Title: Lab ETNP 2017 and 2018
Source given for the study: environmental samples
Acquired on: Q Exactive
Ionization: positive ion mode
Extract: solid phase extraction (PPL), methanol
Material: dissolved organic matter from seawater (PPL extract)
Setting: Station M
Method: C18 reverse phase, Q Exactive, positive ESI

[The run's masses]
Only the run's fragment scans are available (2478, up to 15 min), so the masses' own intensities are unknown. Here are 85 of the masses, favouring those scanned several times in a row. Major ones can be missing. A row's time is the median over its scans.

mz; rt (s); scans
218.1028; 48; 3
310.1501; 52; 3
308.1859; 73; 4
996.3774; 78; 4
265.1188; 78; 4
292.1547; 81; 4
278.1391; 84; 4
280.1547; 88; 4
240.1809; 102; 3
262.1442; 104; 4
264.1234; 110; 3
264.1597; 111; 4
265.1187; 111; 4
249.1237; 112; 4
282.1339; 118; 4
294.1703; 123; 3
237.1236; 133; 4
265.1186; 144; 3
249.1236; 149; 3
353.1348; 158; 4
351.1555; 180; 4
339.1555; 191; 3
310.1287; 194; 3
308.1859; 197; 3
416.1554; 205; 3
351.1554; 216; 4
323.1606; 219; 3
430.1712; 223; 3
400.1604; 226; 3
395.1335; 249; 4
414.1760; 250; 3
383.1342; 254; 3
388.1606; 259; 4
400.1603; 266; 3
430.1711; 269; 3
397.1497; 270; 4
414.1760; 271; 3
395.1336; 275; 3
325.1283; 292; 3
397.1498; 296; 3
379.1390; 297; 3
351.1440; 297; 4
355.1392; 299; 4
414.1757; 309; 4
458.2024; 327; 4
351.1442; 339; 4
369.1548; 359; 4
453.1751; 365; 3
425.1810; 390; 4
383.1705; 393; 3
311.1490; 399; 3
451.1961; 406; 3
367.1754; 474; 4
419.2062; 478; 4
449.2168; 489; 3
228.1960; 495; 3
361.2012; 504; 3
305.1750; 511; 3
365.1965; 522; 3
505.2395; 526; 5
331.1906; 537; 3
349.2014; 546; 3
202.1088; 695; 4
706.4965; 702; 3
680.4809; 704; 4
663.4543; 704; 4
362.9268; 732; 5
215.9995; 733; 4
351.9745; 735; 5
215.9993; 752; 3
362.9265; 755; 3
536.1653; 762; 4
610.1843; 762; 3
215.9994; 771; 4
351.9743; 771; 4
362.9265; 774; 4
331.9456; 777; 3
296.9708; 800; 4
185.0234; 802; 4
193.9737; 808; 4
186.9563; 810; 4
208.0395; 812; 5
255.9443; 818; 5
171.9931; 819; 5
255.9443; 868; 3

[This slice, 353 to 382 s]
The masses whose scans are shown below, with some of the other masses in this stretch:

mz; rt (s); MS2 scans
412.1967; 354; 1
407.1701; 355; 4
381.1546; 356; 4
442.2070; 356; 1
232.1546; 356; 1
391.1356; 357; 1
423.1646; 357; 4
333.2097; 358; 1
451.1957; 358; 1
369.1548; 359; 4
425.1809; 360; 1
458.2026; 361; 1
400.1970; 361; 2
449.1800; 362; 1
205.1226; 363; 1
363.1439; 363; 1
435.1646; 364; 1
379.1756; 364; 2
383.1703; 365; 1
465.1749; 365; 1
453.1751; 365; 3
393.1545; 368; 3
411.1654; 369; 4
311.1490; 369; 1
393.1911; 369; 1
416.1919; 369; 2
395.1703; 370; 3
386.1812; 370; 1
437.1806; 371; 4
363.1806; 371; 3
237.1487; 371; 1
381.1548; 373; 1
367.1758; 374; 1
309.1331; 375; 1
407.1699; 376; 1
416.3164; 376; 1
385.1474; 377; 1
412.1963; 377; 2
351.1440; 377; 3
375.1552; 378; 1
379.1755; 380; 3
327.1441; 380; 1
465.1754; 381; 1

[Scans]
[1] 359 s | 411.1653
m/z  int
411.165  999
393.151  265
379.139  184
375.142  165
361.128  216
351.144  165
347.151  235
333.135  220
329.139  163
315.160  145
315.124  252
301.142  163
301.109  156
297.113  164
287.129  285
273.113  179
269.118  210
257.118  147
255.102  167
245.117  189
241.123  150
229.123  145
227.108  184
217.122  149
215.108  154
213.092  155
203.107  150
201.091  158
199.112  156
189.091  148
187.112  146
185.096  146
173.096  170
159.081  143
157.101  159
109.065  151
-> C20H27O9+; most likely C20H26O9 as [M+H]+. No structure assigned.
Annotated peaks:
- 109.065 = C7H9O+
- 157.101 = C12H13+
- 159.081 = C11H11O+
- 173.096 = C12H13O+
- 185.096 = C13H13O+
- 187.112 = C13H15O+
- 189.091 = C12H13O2+
- 199.112 = C14H15O+
- 201.091 = C13H13O2+
- 203.107 = C13H15O2+
- 215.108 = C14H15O2+
- 217.122 = C14H17O2+
- 227.108 = C15H15O2+
- 229.123 = C15H17O2+
- 241.123 = C16H17O2+
- 245.117 = C15H17O3+
- 257.118 = C16H17O3+
- 269.118 = C17H17O3+
- 273.113 = C16H17O4+
- 297.113 = C18H17O4+
- 315.124 = C18H19O5+
- 315.160 = C19H23O4+ loss of CH4O5
- 329.139 = C19H21O5+
- 351.144 = C18H23O7+ loss of C2H4O2
- 361.128 = C19H21O7+
- 379.139 = C19H23O8+ loss of CH4O
- 411.165 = C20H27O9+ precursor

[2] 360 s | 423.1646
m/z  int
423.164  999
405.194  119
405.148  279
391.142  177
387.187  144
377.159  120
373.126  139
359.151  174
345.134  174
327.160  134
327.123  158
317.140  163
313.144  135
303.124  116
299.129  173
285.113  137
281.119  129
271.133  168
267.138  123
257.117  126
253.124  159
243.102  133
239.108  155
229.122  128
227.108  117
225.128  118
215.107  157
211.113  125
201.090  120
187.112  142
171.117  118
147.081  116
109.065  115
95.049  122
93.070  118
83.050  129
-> Ion formula probably C21H27O9+.
Annotated peaks:
- 83.050 = C5H7O+
- 93.070 = C7H9+
- 95.049 = C6H7O+
- 109.065 = C7H9O+
- 147.081 = C10H11O+
- 171.117 = C13H15+
- 187.112 = C13H15O+
- 201.090 = C13H13O2+
- 211.113 = C15H15O+
- 215.107 = C14H15O2+
- 225.128 = C16H17O+
- 227.108 = C15H15O2+
- 229.122 = C15H17O2+
- 239.108 = C16H15O2+
- 243.102 = C15H15O3+
- 257.117 = C16H17O3+
- 267.138 = C18H19O2+
- 271.133 = C17H19O3+
- 285.113 = C17H17O4+
- 299.129 = C18H19O4+
- 303.124 = C17H19O5+
- 313.144 = C19H21O4+
- 317.140 = C18H21O5+
- 327.123 = C19H19O5+
- 327.160 = C20H23O4+ loss of CH4O5
- 345.134 = C19H21O6+ loss of C2H6O3
- 359.151 = C20H23O6+ loss of CH2O2 + H2O
- 377.159 = C20H25O7+ loss of CH2O2
- 423.164 = C21H27O9+ precursor

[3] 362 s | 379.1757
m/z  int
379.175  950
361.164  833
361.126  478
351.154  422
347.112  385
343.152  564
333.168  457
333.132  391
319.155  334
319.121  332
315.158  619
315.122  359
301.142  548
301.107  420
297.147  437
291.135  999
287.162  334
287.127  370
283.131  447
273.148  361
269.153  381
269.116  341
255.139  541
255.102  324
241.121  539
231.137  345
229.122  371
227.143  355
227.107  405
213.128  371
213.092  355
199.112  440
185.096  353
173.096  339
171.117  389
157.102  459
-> Composition C20H27O7+; not identified further. This scan alone may not settle the call.

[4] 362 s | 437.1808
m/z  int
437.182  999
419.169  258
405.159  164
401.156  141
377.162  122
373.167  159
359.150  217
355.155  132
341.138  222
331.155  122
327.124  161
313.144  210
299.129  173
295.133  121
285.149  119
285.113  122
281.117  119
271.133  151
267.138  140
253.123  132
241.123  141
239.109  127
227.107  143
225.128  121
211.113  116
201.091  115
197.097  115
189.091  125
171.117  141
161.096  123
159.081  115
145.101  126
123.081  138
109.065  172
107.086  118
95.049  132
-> C22H29O9+; most likely C22H28O9 as [M+H]+. No structure assigned.
Annotated peaks:
- 95.049 = C6H7O+
- 107.086 = C8H11+
- 109.065 = C7H9O+
- 123.081 = C8H11O+
- 159.081 = C11H11O+
- 161.096 = C11H13O+
- 171.117 = C13H15+
- 189.091 = C12H13O2+
- 197.097 = C14H13O+
- 201.091 = C13H13O2+
- 225.128 = C16H17O+
- 227.107 = C15H15O2+
- 241.123 = C16H17O2+
- 253.123 = C17H17O2+
- 267.138 = C18H19O2+
- 271.133 = C17H19O3+
- 285.113 = C17H17O4+
- 285.149 = C18H21O3+
- 295.133 = C19H19O3+
- 299.129 = C18H19O4+
- 313.144 = C19H21O4+
- 327.124 = C19H19O5+
- 331.155 = C19H23O5+
- 341.138 = C20H21O5+
- 355.155 = C21H23O5+
- 359.150 = C20H23O6+ loss of C2H6O3
- 437.182 = C22H29O9+ precursor

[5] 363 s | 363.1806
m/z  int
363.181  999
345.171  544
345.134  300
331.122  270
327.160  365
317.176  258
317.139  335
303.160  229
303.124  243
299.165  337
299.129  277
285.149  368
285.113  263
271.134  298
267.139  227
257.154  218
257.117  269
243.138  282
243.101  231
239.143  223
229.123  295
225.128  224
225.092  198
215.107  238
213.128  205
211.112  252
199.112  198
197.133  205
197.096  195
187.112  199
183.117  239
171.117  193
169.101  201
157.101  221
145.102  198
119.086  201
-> Composition C20H27O6+; not identified further. This scan alone may not settle the call.
Annotated peaks:
- 119.086 = C9H11+
- 157.101 = C12H13+
- 169.101 = C13H13+
- 171.117 = C13H15+
- 183.117 = C14H15+
- 187.112 = C13H15O+
- 197.096 = C14H13O+
- 197.133 = C15H17+
- 199.112 = C14H15O+
- 211.112 = C15H15O+
- 213.128 = C15H17O+
- 215.107 = C14H15O2+
- 225.128 = C16H17O+
- 229.123 = C15H17O2+
- 239.143 = C17H19O+
- 243.101 = C15H15O3+
- 243.138 = C16H19O2+
- 257.117 = C16H17O3+
- 257.154 = C17H21O2+
- 267.139 = C18H19O2+
- 271.134 = C17H19O3+ loss of C3H8O3
- 285.113 = C17H17O4+
- 285.149 = C18H21O3+ loss of C2H6O3
- 299.129 = C18H19O4+
- 299.165 = C19H23O3+ loss of CH2O2 + H2O
- 303.160 = C18H23O4+ loss of C2H4O2
- 317.139 = C18H21O5+ loss of C2H6O
- 317.176 = C19H25O4+ loss of CH2O2
- 327.160 = C20H23O4+ loss of 2 H2O
- 345.171 = C20H25O5+ loss of H2O
- 363.181 = C20H27O6+ precursor

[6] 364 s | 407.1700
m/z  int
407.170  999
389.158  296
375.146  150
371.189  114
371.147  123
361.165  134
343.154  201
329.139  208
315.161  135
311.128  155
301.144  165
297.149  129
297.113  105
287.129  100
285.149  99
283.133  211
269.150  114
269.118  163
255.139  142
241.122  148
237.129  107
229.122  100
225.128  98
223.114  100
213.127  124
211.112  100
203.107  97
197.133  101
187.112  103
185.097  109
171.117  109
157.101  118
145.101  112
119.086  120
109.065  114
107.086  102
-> C21H27O8+; most likely C21H26O8 as [M+H]+. No structure assigned.
Annotated peaks:
- 107.086 = C8H11+
- 109.065 = C7H9O+
- 119.086 = C9H11+
- 157.101 = C12H13+
- 171.117 = C13H15+
- 185.097 = C13H13O+
- 187.112 = C13H15O+
- 197.133 = C15H17+
- 203.107 = C13H15O2+
- 211.112 = C15H15O+
- 213.127 = C15H17O+
- 225.128 = C16H17O+
- 229.122 = C15H17O2+
- 241.122 = C16H17O2+
- 255.139 = C17H19O2+
- 269.118 = C17H17O3+
- 283.133 = C18H19O3+
- 285.149 = C18H21O3+
- 287.129 = C17H19O4+
- 297.113 = C18H17O4+
- 297.149 = C19H21O3+
- 301.144 = C18H21O4+
- 311.128 = C19H19O4+
- 329.139 = C19H21O5+ loss of C2H6O3
- 343.154 = C20H23O5+ loss of CH2O2 + H2O
- 361.165 = C20H25O6+ loss of CH2O2
- 407.170 = C21H27O8+ precursor

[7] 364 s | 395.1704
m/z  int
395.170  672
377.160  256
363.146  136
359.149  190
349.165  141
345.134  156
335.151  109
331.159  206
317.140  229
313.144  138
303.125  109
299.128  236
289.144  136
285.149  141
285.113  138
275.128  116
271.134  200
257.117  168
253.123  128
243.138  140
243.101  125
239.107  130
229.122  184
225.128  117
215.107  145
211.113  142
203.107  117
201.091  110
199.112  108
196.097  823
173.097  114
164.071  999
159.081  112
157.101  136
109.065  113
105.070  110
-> C20H27O8+; most likely C20H26O8 as [M+H]+. No structure assigned.
Annotated peaks:
- 105.070 = C8H9+
- 109.065 = C7H9O+
- 157.101 = C12H13+
- 159.081 = C11H11O+
- 173.097 = C12H13O+
- 199.112 = C14H15O+
- 201.091 = C13H13O2+
- 203.107 = C13H15O2+
- 211.113 = C15H15O+
- 215.107 = C14H15O2+
- 225.128 = C16H17O+
- 229.122 = C15H17O2+
- 243.101 = C15H15O3+
- 243.138 = C16H19O2+
- 253.123 = C17H17O2+
- 257.117 = C16H17O3+
- 271.134 = C17H19O3+
- 275.128 = C16H19O4+
- 285.113 = C17H17O4+
- 285.149 = C18H21O3+
- 289.144 = C17H21O4+
- 299.128 = C18H19O4+
- 313.144 = C19H21O4+
- 317.140 = C18H21O5+ loss of C2H6O3
- 345.134 = C19H21O6+
- 349.165 = C19H25O6+ loss of CH2O2
- 359.149 = C20H23O6+ loss of 2 H2O
- 377.160 = C20H25O7+ loss of H2O
- 395.170 = C20H27O8+ precursor

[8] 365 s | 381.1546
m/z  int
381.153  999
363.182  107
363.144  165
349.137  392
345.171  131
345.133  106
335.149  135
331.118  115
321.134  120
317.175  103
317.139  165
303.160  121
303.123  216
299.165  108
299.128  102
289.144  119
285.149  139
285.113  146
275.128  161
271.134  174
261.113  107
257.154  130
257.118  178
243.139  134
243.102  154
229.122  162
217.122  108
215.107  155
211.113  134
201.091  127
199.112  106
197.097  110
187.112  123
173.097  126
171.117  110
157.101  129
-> C19H25O8+; most likely C19H24O8 as [M+H]+. No structure assigned.
Annotated peaks:
- 157.101 = C12H13+
- 171.117 = C13H15+
- 173.097 = C12H13O+
- 187.112 = C13H15O+
- 197.097 = C14H13O+
- 199.112 = C14H15O+
- 201.091 = C13H13O2+
- 211.113 = C15H15O+
- 215.107 = C14H15O2+
- 217.122 = C14H17O2+
- 229.122 = C15H17O2+
- 243.102 = C15H15O3+
- 243.139 = C16H19O2+
- 257.118 = C16H17O3+
- 257.154 = C17H21O2+
- 261.113 = C15H17O4+
- 271.134 = C17H19O3+
- 275.128 = C16H19O4+
- 285.113 = C17H17O4+
- 285.149 = C18H21O3+ loss of CH4O5
- 289.144 = C17H21O4+ loss of C2H4O4
- 299.128 = C18H19O4+
- 303.123 = C17H19O5+ loss of C2H6O3
- 303.160 = C18H23O4+ loss of CH2O4
- 317.139 = C18H21O5+ loss of CH2O2 + H2O
- 321.134 = C17H21O6+ loss of C2H4O2
- 331.118 = C18H19O6+
- 335.149 = C18H23O6+ loss of CH2O2
- 345.133 = C19H21O6+ loss of 2 H2O
- 363.144 = C19H23O7+ loss of H2O
- 381.153 = C19H25O8+ precursor

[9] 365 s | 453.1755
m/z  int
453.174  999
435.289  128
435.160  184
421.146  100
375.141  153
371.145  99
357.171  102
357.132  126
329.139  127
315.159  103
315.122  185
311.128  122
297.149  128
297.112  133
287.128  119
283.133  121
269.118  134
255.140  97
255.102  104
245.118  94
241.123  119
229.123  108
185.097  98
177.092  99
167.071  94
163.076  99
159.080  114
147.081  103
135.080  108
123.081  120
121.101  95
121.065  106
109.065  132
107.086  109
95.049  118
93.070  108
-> Ion formula probably C22H29O10+.
Annotated peaks:
- 93.070 = C7H9+
- 95.049 = C6H7O+
- 107.086 = C8H11+
- 109.065 = C7H9O+
- 121.065 = C8H9O+
- 121.101 = C9H13+
- 123.081 = C8H11O+
- 135.080 = C9H11O+
- 147.081 = C10H11O+
- 159.080 = C11H11O+
- 163.076 = C10H11O2+
- 167.071 = C9H11O3+
- 177.092 = C11H13O2+
- 185.097 = C13H13O+
- 229.123 = C15H17O2+
- 241.123 = C16H17O2+
- 245.118 = C15H17O3+
- 255.102 = C16H15O3+
- 269.118 = C17H17O3+
- 283.133 = C18H19O3+
- 287.128 = C17H19O4+
- 297.149 = C19H21O3+
- 311.128 = C19H19O4+
- 315.122 = C18H19O5+
- 315.159 = C19H23O4+
- 329.139 = C19H21O5+
- 357.171 = C21H25O5+ loss of CH4O5
- 453.174 = C22H29O10+ precursor
Candidates for C22H28O10 [M+H]+, with the chance of each:
- CC(=O)OC1C(C)C2(O)C(O)C(=O)OC3CC4C(C)=CC(=O)C(O)C4(C)C4C1(O)OCC342, p=13%
- something else, p=87%

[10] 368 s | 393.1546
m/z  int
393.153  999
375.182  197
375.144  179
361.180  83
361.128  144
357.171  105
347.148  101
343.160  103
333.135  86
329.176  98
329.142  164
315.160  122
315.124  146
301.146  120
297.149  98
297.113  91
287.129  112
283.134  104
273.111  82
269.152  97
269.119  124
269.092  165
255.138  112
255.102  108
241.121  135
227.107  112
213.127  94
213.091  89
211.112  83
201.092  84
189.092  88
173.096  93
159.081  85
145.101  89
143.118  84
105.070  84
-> Ion formula probably C20H25O8+.
Annotated peaks:
- 105.070 = C8H9+
- 159.081 = C11H11O+
- 173.096 = C12H13O+
- 189.092 = C12H13O2+
- 201.092 = C13H13O2+
- 211.112 = C15H15O+
- 213.091 = C14H13O2+
- 213.127 = C15H17O+
- 227.107 = C15H15O2+
- 255.102 = C16H15O3+
- 255.138 = C17H19O2+
- 283.134 = C18H19O3+
- 287.129 = C17H19O4+
- 297.113 = C18H17O4+
- 297.149 = C19H21O3+ loss of CH4O5
- 315.124 = C18H19O5+ loss of C2H6O3
- 315.160 = C19H23O4+ loss of CH2O4
- 347.148 = C19H23O6+ loss of CH2O2
- 361.128 = C19H21O7+ loss of CH4O
- 375.144 = C20H23O7+ loss of H2O
- 393.153 = C20H25O8+ precursor
Candidates for C20H24O8 [M+H]+, with the chance of each:
- CC1=CC(=O)C(O)C2(C)C1CC1OC(=O)C(C)C(CC(=O)O)C13COC(=O)C23, p=18%
- something else, p=82%

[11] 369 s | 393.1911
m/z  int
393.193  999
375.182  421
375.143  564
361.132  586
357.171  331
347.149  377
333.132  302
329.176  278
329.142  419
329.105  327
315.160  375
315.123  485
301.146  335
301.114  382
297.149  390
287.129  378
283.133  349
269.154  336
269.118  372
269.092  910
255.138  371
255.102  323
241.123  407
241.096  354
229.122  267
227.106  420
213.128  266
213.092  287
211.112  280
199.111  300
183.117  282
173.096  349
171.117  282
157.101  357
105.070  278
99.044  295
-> C21H29O7+; most likely C21H28O7 as [M+H]+. No structure assigned.
Annotated peaks:
- 99.044 = C5H7O2+
- 105.070 = C8H9+
- 157.101 = C12H13+
- 171.117 = C13H15+
- 173.096 = C12H13O+
- 183.117 = C14H15+
- 199.111 = C14H15O+
- 211.112 = C15H15O+
- 213.092 = C14H13O2+
- 213.128 = C15H17O+
- 227.106 = C15H15O2+
- 229.122 = C15H17O2+
- 241.123 = C16H17O2+
- 255.138 = C17H19O2+
- 269.154 = C18H21O2+
- 283.133 = C18H19O3+
- 287.129 = C17H19O4+
- 297.149 = C19H21O3+
- 315.123 = C18H19O5+
- 315.160 = C19H23O4+ loss of C2H6O3
- 329.176 = C20H25O4+ loss of CH2O2 + H2O
- 347.149 = C19H23O6+ loss of C2H6O
- 375.182 = C21H27O6+ loss of H2O
- 393.193 = C21H29O7+ precursor

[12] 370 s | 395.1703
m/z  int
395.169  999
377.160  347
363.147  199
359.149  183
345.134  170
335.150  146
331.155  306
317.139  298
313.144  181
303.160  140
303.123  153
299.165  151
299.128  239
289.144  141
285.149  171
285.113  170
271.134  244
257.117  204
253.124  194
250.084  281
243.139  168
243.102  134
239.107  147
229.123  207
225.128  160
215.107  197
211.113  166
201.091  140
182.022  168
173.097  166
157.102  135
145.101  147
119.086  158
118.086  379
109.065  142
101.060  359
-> C20H27O8+; most likely C20H26O8 as [M+H]+. No structure assigned.
Annotated peaks:
- 101.060 = C5H9O2+
- 109.065 = C7H9O+
- 119.086 = C9H11+
- 157.102 = C12H13+
- 173.097 = C12H13O+
- 182.022 = C8H6O5+•
- 201.091 = C13H13O2+
- 211.113 = C15H15O+
- 215.107 = C14H15O2+
- 225.128 = C16H17O+
- 229.123 = C15H17O2+
- 243.102 = C15H15O3+
- 243.139 = C16H19O2+
- 250.084 = C13H14O5+•
- 253.124 = C17H17O2+
- 257.117 = C16H17O3+
- 271.134 = C17H19O3+
- 285.113 = C17H17O4+
- 285.149 = C18H21O3+
- 289.144 = C17H21O4+
- 299.128 = C18H19O4+
- 299.165 = C19H23O3+ loss of CH4O5
- 303.123 = C17H19O5+ loss of C3H8O3
- 303.160 = C18H23O4+ loss of C2H4O4
- 313.144 = C19H21O4+
- 317.139 = C18H21O5+ loss of C2H6O3
- 331.155 = C19H23O5+ loss of CH2O2 + H2O
- 335.150 = C18H23O6+ loss of C2H4O2
- 345.134 = C19H21O6+
- 359.149 = C20H23O6+ loss of 2 H2O
- 377.160 = C20H25O7+ loss of H2O
- 395.169 = C20H27O8+ precursor

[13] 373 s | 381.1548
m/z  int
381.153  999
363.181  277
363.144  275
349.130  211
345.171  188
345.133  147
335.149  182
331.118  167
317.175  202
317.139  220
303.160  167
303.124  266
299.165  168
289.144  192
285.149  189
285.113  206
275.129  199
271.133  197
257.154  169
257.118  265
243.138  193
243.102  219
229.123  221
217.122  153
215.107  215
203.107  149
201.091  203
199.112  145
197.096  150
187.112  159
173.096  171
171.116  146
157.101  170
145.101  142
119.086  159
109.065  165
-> C19H25O8+; most likely C19H24O8 as [M+H]+. No structure assigned.
Annotated peaks:
- 109.065 = C7H9O+
- 119.086 = C9H11+
- 157.101 = C12H13+
- 171.116 = C13H15+
- 173.096 = C12H13O+
- 187.112 = C13H15O+
- 197.096 = C14H13O+
- 199.112 = C14H15O+
- 201.091 = C13H13O2+
- 203.107 = C13H15O2+
- 215.107 = C14H15O2+
- 217.122 = C14H17O2+
- 229.123 = C15H17O2+
- 243.102 = C15H15O3+
- 243.138 = C16H19O2+
- 257.118 = C16H17O3+
- 257.154 = C17H21O2+
- 271.133 = C17H19O3+
- 275.129 = C16H19O4+
- 285.113 = C17H17O4+
- 285.149 = C18H21O3+ loss of CH4O5
- 289.144 = C17H21O4+ loss of C2H4O4
- 303.124 = C17H19O5+ loss of C2H6O3
- 303.160 = C18H23O4+ loss of CH2O4
- 317.139 = C18H21O5+ loss of CH2O2 + H2O
- 331.118 = C18H19O6+
- 335.149 = C18H23O6+ loss of CH2O2
- 345.133 = C19H21O6+ loss of 2 H2O
- 349.130 = C18H21O7+ loss of CH4O
- 363.144 = C19H23O7+ loss of H2O
- 381.153 = C19H25O8+ precursor

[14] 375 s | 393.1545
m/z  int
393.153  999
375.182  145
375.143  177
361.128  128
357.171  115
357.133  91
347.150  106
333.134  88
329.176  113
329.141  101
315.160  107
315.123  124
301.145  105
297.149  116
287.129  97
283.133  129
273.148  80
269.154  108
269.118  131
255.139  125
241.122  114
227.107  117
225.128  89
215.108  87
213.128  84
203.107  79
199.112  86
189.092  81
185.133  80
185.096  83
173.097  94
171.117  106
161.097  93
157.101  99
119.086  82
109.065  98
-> C20H25O8+; most likely C20H24O8 as [M+H]+. No structure assigned. This scan alone may not settle the call.
Annotated peaks:
- 109.065 = C7H9O+
- 119.086 = C9H11+
- 157.101 = C12H13+
- 161.097 = C11H13O+
- 171.117 = C13H15+
- 173.097 = C12H13O+
- 185.096 = C13H13O+
- 185.133 = C14H17+
- 189.092 = C12H13O2+
- 199.112 = C14H15O+
- 203.107 = C13H15O2+
- 213.128 = C15H17O+
- 215.108 = C14H15O2+
- 225.128 = C16H17O+
- 227.107 = C15H15O2+
- 241.122 = C16H17O2+
- 255.139 = C17H19O2+
- 269.118 = C17H17O3+
- 269.154 = C18H21O2+
- 273.148 = C17H21O3+
- 283.133 = C18H19O3+
- 287.129 = C17H19O4+
- 297.149 = C19H21O3+ loss of CH4O5
- 301.145 = C18H21O4+ loss of C2H4O4
- 315.123 = C18H19O5+ loss of C2H6O3
- 315.160 = C19H23O4+ loss of CH2O4
- 333.134 = C18H21O6+ loss of C2H4O2
- 347.150 = C19H23O6+ loss of CH2O2
- 357.133 = C20H21O6+ loss of 2 H2O
- 361.128 = C19H21O7+ loss of CH4O
- 375.143 = C20H23O7+ loss of H2O
- 393.153 = C20H25O8+ precursor
Candidates for C20H24O8 [M+H]+, with the chance of each:
- COC(=O)C(C)C1OC(=O)C=C2C1C(O)C1OC(=O)C3(C)CC4OC4C2(C)C13 (in silico), p=11%
- CC1=CC(=O)C(O)C2(C)C1CC1OC(=O)C(C)C(CC(=O)O)C13COC(=O)C23, p=3%
- something else, p=86%

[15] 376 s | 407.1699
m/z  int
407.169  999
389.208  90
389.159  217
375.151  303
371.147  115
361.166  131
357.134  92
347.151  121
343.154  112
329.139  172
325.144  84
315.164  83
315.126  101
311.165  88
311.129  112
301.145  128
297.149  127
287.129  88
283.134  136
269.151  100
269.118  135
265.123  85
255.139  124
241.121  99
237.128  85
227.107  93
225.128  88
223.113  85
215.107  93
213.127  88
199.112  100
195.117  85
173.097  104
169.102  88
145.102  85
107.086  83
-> C21H27O8+; most likely C21H26O8 as [M+H]+. No structure assigned.
Annotated peaks:
- 107.086 = C8H11+
- 169.102 = C13H13+
- 173.097 = C12H13O+
- 195.117 = C15H15+
- 199.112 = C14H15O+
- 213.127 = C15H17O+
- 215.107 = C14H15O2+
- 223.113 = C16H15O+
- 225.128 = C16H17O+
- 227.107 = C15H15O2+
- 237.128 = C17H17O+
- 255.139 = C17H19O2+
- 265.123 = C18H17O2+
- 269.118 = C17H17O3+
- 283.134 = C18H19O3+
- 287.129 = C17H19O4+
- 297.149 = C19H21O3+
- 301.145 = C18H21O4+
- 311.129 = C19H19O4+
- 311.165 = C20H23O3+ loss of CH4O5
- 325.144 = C20H21O4+
- 329.139 = C19H21O5+ loss of C2H6O3
- 343.154 = C20H23O5+ loss of CH2O2 + H2O
- 357.134 = C20H21O6+
- 361.166 = C20H25O6+ loss of CH2O2
- 389.159 = C21H25O7+ loss of H2O
- 407.169 = C21H27O8+ precursor

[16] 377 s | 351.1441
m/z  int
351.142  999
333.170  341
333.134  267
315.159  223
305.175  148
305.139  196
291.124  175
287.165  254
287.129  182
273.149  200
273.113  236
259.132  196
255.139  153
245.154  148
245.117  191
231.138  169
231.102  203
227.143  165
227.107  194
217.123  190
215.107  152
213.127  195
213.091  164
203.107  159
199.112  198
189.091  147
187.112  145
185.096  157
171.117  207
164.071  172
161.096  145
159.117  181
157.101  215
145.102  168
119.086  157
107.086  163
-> Composition C18H23O7+; not identified further. Possibly formed in the source.
Annotated peaks:
- 107.086 = C8H11+
- 119.086 = C9H11+
- 157.101 = C12H13+
- 159.117 = C12H15+
- 161.096 = C11H13O+
- 171.117 = C13H15+
- 185.096 = C13H13O+
- 187.112 = C13H15O+
- 189.091 = C12H13O2+
- 199.112 = C14H15O+
- 203.107 = C13H15O2+
- 213.091 = C14H13O2+
- 213.127 = C15H17O+
- 215.107 = C14H15O2+
- 217.123 = C14H17O2+
- 227.107 = C15H15O2+
- 227.143 = C16H19O+
- 231.102 = C14H15O3+
- 231.138 = C15H19O2+
- 245.117 = C15H17O3+
- 245.154 = C16H21O2+
- 255.139 = C17H19O2+ loss of CH4O5
- 259.132 = C16H19O3+ loss of C2H4O4
- 273.113 = C16H17O4+ loss of C2H6O3
- 273.149 = C17H21O3+ loss of CH2O4
- 287.129 = C17H19O4+ loss of CH2O2 + H2O
- 291.124 = C16H19O5+ loss of C2H4O2
- 305.139 = C17H21O5+ loss of CH2O2
- 333.134 = C18H21O6+ loss of H2O
- 351.142 = C18H23O7+ precursor

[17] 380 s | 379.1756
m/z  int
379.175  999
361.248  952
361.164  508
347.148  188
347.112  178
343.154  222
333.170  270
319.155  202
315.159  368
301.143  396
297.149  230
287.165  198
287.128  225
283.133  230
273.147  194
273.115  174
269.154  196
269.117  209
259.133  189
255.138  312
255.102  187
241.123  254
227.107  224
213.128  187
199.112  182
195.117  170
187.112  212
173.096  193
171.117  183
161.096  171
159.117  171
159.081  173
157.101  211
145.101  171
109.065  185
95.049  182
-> C20H27O7+; most likely C20H26O7 as [M+H]+. No structure assigned.
Annotated peaks:
- 95.049 = C6H7O+
- 109.065 = C7H9O+
- 157.101 = C12H13+
- 159.081 = C11H11O+
- 159.117 = C12H15+
- 161.096 = C11H13O+
- 171.117 = C13H15+
- 173.096 = C12H13O+
- 187.112 = C13H15O+
- 195.117 = C15H15+
- 199.112 = C14H15O+
- 213.128 = C15H17O+
- 227.107 = C15H15O2+
- 241.123 = C16H17O2+
- 255.138 = C17H19O2+
- 259.133 = C16H19O3+
- 269.117 = C17H17O3+
- 269.154 = C18H21O2+
- 283.133 = C18H19O3+
- 287.128 = C17H19O4+ loss of C3H8O3
- 287.165 = C18H23O3+ loss of C2H4O4
- 297.149 = C19H21O3+
- 301.143 = C18H21O4+ loss of C2H6O3
- 315.159 = C19H23O4+ loss of CH2O2 + H2O
- 319.155 = C18H23O5+ loss of C2H4O2
- 333.170 = C19H25O5+ loss of CH2O2
- 343.154 = C20H23O5+ loss of 2 H2O
- 347.148 = C19H23O6+ loss of CH4O
- 361.164 = C20H25O6+ loss of H2O
- 379.175 = C20H27O7+ precursor

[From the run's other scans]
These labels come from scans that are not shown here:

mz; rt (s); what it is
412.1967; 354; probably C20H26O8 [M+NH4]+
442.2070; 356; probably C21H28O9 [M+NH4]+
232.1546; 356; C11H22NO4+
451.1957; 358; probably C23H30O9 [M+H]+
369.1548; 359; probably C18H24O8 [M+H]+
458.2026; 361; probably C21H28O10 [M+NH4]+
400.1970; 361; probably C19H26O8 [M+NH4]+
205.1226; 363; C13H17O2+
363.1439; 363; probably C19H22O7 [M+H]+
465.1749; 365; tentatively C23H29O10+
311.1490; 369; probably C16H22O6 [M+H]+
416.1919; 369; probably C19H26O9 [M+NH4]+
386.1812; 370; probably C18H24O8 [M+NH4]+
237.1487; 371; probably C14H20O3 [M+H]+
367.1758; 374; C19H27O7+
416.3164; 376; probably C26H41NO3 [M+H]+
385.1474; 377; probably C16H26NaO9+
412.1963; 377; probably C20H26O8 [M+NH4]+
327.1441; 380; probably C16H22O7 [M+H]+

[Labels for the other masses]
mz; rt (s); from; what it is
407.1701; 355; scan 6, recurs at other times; probably C21H26O8 [M+H]+ (perhaps background, or a peak's tail)
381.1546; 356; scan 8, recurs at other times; probably C19H24O8 [M+H]+ (perhaps background, or a peak's tail)
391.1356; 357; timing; probably [M+Na]+ of the molecule that gives 369.1548 (C18H24O8)
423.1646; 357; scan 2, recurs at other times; tentatively C21H27O9+ (perhaps background, or a peak's tail)
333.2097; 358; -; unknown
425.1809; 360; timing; probably [M+H]+ of the molecule that gives 442.2070 (C21H28O9)
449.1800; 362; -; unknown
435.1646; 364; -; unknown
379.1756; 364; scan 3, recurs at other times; probably C20H27O7+ (perhaps background, or a peak's tail)
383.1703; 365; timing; probably [M+H]+ of the molecule that gives 400.1970 (C19H26O8)
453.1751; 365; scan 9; tentatively C22H29O10+
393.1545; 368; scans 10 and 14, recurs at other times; probably C20H24O8 [M+H]+ (perhaps background, or a peak's tail)
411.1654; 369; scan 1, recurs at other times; probably C20H26O9 [M+H]+ (perhaps background, or a peak's tail)
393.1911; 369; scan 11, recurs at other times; probably C21H28O7 [M+H]+ (perhaps background, or a peak's tail)
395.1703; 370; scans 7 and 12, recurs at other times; probably C20H26O8 [M+H]+ (perhaps background, or a peak's tail)
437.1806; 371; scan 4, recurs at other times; probably C22H28O9 [M+H]+ (perhaps background, or a peak's tail)
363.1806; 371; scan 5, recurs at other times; probably C20H27O6+ (perhaps background, or a peak's tail)
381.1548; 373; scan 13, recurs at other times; probably C19H24O8 [M+H]+ (perhaps background, or a peak's tail)
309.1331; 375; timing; probably [M+H-H2O]+ of the molecule that gives 327.1441 (C16H22O7)
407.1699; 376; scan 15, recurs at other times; probably C21H26O8 [M+H]+ (perhaps background, or a peak's tail)
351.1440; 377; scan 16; C18H23O7+
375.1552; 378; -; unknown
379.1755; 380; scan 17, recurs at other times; probably C20H26O7 [M+H]+ (perhaps background, or a peak's tail)
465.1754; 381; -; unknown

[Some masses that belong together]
- At 356 s, 2 masses probably come from one molecule, C21H28O9: 442.2070 [M+NH4]+ and 425.1809 [M+H]+.
- At 359 s, 2 masses probably come from one molecule, C18H24O8: 369.1548 [M+H]+ and 391.1356 [M+Na]+.
- At 361 s, 2 masses probably come from one molecule, C19H26O8: 400.1970 [M+NH4]+ and 383.1703 [M+H]+.
- At 380 s, 2 masses probably come from one molecule, C16H22O7: 327.1441 [M+H]+ and 309.1331 [M+H-H2O]+.